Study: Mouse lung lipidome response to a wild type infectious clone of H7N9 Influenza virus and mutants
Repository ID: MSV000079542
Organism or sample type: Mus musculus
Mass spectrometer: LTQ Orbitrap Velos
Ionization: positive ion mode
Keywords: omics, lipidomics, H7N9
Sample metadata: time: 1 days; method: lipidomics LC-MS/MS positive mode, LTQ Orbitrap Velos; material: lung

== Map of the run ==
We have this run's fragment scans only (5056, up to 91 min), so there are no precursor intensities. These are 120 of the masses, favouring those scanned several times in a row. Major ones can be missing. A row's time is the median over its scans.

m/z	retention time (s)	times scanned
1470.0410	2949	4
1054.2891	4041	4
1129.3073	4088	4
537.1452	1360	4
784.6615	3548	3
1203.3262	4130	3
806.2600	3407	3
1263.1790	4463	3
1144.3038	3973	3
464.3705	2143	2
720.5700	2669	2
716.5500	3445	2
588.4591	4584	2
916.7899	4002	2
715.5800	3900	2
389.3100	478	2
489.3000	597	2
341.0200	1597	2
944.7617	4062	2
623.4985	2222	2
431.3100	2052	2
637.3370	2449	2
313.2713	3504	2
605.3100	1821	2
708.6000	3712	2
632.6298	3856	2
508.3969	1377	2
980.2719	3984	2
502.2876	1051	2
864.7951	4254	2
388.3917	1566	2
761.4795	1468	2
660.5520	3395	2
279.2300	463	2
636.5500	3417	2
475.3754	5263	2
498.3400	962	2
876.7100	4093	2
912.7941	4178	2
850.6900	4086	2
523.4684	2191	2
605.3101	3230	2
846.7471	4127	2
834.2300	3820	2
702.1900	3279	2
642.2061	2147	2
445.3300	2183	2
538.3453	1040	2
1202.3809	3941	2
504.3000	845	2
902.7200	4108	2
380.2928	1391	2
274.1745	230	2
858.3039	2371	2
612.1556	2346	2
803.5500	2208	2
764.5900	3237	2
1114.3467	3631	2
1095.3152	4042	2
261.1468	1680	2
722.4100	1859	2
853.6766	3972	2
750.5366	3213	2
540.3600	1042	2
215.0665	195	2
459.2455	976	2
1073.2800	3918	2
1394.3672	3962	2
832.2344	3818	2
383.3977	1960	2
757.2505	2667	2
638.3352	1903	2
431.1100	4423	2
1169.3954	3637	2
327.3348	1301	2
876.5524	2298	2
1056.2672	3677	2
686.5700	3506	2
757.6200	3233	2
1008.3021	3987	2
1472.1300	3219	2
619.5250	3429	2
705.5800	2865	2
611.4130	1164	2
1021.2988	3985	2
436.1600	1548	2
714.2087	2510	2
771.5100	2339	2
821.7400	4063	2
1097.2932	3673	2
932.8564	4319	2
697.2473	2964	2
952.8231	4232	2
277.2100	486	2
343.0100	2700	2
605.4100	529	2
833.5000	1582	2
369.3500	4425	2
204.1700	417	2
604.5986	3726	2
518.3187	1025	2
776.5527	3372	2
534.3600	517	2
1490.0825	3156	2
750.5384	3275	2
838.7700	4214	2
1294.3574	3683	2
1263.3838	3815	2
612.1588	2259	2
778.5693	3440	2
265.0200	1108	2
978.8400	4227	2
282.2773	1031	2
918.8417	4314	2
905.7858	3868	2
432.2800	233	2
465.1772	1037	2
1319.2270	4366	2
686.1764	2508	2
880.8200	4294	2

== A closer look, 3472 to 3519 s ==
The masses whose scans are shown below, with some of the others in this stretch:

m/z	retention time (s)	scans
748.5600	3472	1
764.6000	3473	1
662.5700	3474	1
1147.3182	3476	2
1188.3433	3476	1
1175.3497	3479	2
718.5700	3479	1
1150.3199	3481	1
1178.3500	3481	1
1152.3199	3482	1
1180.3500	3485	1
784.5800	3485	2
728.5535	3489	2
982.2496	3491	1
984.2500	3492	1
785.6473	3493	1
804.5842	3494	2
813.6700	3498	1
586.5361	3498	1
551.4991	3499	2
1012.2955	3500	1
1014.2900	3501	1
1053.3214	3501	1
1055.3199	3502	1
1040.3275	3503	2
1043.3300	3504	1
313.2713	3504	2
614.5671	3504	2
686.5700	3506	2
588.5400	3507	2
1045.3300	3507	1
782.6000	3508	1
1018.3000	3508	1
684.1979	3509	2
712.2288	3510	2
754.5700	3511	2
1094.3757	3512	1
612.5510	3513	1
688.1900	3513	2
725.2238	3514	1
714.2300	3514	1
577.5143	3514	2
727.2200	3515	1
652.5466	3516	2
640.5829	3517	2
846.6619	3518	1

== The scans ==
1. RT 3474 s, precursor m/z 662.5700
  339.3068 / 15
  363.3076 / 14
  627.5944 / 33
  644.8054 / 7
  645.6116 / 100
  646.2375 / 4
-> Reads as inorganic or metal-containing ion. Confidence 0.80.

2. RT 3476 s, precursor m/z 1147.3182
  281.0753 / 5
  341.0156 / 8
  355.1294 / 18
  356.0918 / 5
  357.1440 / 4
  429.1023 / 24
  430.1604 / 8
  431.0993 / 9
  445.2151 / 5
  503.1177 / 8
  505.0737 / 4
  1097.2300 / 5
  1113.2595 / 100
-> Ion formula probably C54H60NaO26+. Some main peaks are unassigned, so the spectrum may be mixed.

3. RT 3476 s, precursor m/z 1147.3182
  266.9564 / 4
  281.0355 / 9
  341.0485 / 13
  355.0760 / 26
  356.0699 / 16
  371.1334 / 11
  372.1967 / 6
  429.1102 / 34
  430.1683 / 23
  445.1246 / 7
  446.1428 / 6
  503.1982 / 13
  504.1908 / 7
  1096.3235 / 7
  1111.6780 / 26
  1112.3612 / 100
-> Ion formula probably C54H60NaO26+. Confidence 0.52.
Peaks: 341.0485 C14H13O10+ | 355.0760 C17H16NaO7+ | 356.0699 C13H17NaO10+• | 371.1334 C17H23O9+ | 429.1102 C29H17O4+ | 503.1982 C37H27O2+

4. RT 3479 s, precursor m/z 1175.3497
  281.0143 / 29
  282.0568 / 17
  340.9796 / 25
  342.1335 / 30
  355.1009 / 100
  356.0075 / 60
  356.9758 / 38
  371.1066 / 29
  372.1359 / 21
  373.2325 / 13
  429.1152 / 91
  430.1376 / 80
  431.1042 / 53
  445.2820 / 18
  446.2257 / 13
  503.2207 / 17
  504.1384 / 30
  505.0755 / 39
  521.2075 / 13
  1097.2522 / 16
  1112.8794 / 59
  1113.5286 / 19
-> Ion formula probably C56H64NaO26+. Confidence 0.52.
Peaks: 355.1009 C16H19O9+ | 373.2325 C21H34NaO4+

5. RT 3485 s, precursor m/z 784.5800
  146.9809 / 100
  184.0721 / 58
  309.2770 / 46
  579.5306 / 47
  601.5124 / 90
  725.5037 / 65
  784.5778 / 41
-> Ion formula probably C42H84NNaO8P+. Confidence 0.63. Likely class: Glycerophospholipids.
Peaks: 146.9809 C2H5NaO4P+ | 309.2770 C20H37O2+ | 601.5124 C37H70NaO4+ | 725.5037 C39H75NaO8P+ | 784.5778 precursor

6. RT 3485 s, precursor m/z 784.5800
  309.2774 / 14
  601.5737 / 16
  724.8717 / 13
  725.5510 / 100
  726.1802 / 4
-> Ion formula probably C44H83NO8P+. A better scan would help confirm this.

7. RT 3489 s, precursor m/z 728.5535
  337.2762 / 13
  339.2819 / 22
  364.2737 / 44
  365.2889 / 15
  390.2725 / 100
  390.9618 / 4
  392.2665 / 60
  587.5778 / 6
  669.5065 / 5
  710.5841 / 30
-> Ion formula probably C41H79NO7P+. A better scan would help confirm this.

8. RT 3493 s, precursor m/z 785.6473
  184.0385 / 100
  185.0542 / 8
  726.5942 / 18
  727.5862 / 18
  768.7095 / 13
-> A weak lead: SM 40:2;O2, C45H90N2O6P, [M]+. Confidence 0.56.
Peaks: 184.0385 C11H6NO2+

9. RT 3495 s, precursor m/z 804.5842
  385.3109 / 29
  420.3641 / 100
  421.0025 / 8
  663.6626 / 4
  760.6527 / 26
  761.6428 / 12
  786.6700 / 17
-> Ion formula C47H83NO7P+; adduct and structure open. A better scan would help confirm this.

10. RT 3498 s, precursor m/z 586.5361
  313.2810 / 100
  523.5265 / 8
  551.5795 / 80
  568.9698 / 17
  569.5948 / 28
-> Ion formula probably C35H72NO5+. A better scan would help confirm this. Some main peaks are unassigned, so the spectrum may be mixed.

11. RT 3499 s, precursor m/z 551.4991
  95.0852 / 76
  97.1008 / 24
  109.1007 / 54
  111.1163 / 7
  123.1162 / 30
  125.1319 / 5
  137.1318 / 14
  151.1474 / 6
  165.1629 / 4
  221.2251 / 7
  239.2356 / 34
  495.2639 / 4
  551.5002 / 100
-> Ion formula C35H67O4+; adduct and structure open. Confidence 1.00. Likely class: Glycerolipids.
Peaks: 95.0852 C7H11+ | 97.1008 C7H13+ | 109.1007 C8H13+ | 111.1163 C8H15+ | 123.1162 C9H15+ | 125.1319 C9H17+ | 137.1318 C10H17+ | 151.1474 C11H19+ | 165.1629 C12H21+ | 221.2251 C16H29+ | 239.2356 C16H31O+ | 551.5002 precursor

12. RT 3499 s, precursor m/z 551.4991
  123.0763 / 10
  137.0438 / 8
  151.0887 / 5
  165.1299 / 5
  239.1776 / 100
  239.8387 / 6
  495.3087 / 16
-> Ion formula C35H67O4+; adduct and structure open. A better scan would help confirm this. Confidence 0.98.
Peaks: 239.1776 C18H23+

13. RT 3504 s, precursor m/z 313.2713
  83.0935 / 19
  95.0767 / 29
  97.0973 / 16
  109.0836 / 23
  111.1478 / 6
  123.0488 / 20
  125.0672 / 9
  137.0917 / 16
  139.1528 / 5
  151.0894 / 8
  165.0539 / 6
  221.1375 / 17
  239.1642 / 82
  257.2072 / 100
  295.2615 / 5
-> Ion formula probably C19H37O3+. Some main peaks are unassigned, so the spectrum may be mixed.

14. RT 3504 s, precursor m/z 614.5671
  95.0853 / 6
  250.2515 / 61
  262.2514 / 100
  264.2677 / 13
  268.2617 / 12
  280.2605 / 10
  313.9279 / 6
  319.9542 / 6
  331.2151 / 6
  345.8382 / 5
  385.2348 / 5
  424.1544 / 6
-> Likely the lipid Cer 37:0;O4 (C37H75NO5, [M+H]+). A better scan would help confirm this. Confidence 0.71.
Peaks: 95.0853 C7H11+ | 250.2515 C17H32N+ | 262.2514 C18H32N+ | 264.2677 C18H34N+ | 268.2617 C17H34NO+

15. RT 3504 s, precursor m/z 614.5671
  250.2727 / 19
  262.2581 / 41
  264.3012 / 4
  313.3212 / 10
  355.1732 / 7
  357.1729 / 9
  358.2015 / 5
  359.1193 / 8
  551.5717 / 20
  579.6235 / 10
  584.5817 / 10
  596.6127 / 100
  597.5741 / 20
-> Ion formula probably C37H76NO5+. A better scan would help confirm this. Some main peaks are unassigned, so the spectrum may be mixed.

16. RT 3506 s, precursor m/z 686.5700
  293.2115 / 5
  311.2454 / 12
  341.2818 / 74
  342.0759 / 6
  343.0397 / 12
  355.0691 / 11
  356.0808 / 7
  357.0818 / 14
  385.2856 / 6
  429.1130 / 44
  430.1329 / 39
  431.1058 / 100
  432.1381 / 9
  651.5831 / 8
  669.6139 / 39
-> Ion formula C43H76NO5+; adduct and structure open. A better scan would help confirm this. Some main peaks are unassigned, so the spectrum may be mixed.

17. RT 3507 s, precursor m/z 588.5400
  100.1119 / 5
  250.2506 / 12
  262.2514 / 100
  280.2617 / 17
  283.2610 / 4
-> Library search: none. Tentative formulas, best first: C37H70N3O2+ 0.13. By mass alone: 100.1119 C6H14N+.

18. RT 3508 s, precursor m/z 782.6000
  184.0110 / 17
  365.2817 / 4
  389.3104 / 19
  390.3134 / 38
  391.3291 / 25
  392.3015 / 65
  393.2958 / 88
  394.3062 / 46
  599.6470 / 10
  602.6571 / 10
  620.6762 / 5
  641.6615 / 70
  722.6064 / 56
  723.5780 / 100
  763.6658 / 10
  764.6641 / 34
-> Ion formula probably C45H85NO7P+. Some main peaks are unassigned, so the spectrum may be mixed.

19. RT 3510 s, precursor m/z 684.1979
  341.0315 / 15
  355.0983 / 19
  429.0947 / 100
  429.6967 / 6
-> Reads as siloxane background ion. A better scan would help confirm this. Confidence 0.93.

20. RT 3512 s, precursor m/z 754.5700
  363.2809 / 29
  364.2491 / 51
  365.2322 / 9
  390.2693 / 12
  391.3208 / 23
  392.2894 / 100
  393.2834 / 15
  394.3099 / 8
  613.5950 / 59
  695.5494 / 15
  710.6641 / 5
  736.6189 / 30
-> Ion formula probably C43H81NO7P+. Confidence 0.78.
Peaks: 392.2894 C20H43NO4P+ | 394.3099 C27H40NO+

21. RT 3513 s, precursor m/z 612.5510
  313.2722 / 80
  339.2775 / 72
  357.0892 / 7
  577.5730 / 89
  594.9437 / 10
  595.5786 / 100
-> Ion formula C37H74NO5+; adduct and structure open. Some main peaks are unassigned, so the spectrum may be mixed.

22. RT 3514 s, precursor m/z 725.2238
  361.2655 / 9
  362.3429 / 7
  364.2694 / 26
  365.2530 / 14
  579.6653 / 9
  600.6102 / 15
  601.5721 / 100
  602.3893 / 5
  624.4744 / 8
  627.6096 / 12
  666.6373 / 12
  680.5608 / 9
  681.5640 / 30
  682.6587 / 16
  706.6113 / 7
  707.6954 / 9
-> Ion formula probably C33H41O18+. Some main peaks are unassigned, so the spectrum may be mixed.

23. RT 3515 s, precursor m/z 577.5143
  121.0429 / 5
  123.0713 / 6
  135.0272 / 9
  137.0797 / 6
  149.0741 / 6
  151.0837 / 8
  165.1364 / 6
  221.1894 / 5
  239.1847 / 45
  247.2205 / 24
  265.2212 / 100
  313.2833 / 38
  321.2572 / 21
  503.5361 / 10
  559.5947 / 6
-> Ion formula C37H69O4+; adduct and structure open. A better scan would help confirm this. Some main peaks are unassigned, so the spectrum may be mixed.

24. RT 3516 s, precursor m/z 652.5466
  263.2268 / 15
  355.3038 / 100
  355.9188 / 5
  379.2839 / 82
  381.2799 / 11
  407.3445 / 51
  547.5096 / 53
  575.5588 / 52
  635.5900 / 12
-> Ion formula probably C39H74NO6+.

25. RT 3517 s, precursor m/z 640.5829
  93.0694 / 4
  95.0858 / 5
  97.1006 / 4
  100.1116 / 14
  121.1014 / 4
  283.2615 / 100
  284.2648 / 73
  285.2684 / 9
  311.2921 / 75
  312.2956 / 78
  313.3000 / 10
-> Ion formula probably C39H78NO5+.
Peaks: 93.0694 C7H9+ | 95.0858 C7H11+ | 97.1006 C7H13+ | 121.1014 C9H13+ | 283.2615 C18H35O2+ | 311.2921 C20H39O2+

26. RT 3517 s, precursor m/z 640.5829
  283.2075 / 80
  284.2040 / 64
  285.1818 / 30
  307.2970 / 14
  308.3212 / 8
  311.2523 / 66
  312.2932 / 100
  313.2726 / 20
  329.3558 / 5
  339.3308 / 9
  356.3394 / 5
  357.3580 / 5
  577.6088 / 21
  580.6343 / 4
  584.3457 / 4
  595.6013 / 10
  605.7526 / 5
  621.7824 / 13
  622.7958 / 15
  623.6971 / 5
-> Ion formula probably C39H78NO5+. Some main peaks are unassigned, so the spectrum may be mixed.

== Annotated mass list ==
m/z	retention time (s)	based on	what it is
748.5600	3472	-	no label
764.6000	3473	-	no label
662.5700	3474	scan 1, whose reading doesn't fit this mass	no label
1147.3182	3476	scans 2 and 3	tentatively C54H60NaO26+ (the spectrum may be mixed)
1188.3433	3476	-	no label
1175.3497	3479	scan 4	tentatively C56H64NaO26+
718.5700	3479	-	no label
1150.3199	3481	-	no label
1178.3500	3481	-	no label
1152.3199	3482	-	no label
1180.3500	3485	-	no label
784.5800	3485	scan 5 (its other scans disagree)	tentatively C42H84NNaO8P+
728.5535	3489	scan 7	tentatively C41H79NO7P+
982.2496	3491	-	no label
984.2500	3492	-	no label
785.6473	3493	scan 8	tentatively SM 40:2;O2, C45H90N2O6P [M]+
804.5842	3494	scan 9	probably C47H83NO7P+
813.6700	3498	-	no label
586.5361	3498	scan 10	tentatively C35H72NO5+ (the spectrum may be mixed)
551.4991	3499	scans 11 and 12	C35H67O4+
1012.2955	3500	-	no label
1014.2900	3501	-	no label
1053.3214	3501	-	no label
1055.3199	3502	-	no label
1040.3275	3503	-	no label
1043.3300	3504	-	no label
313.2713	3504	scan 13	tentatively C19H37O3+ (the spectrum may be mixed)
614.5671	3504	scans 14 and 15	likely Cer 37:0;O4, C37H75NO5 [M+H]+
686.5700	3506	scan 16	probably C43H76NO5+ (the spectrum may be mixed)
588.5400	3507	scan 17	no label
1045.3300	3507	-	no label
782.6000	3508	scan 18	tentatively C45H85NO7P+ (the spectrum may be mixed)
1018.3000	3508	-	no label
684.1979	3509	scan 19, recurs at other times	probably a siloxane background ion (perhaps background, or a peak's tail)
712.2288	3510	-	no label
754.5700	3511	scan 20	tentatively C43H81NO7P+
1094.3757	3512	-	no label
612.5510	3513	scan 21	probably C37H74NO5+ (the spectrum may be mixed)
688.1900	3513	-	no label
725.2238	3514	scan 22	tentatively C33H41O18+ (the spectrum may be mixed)
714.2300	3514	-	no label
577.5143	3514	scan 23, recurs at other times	probably C37H69O4+ (the spectrum may be mixed) (perhaps background, or a peak's tail)
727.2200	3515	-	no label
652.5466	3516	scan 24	tentatively C39H74NO6+
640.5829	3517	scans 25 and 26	tentatively C39H78NO5+
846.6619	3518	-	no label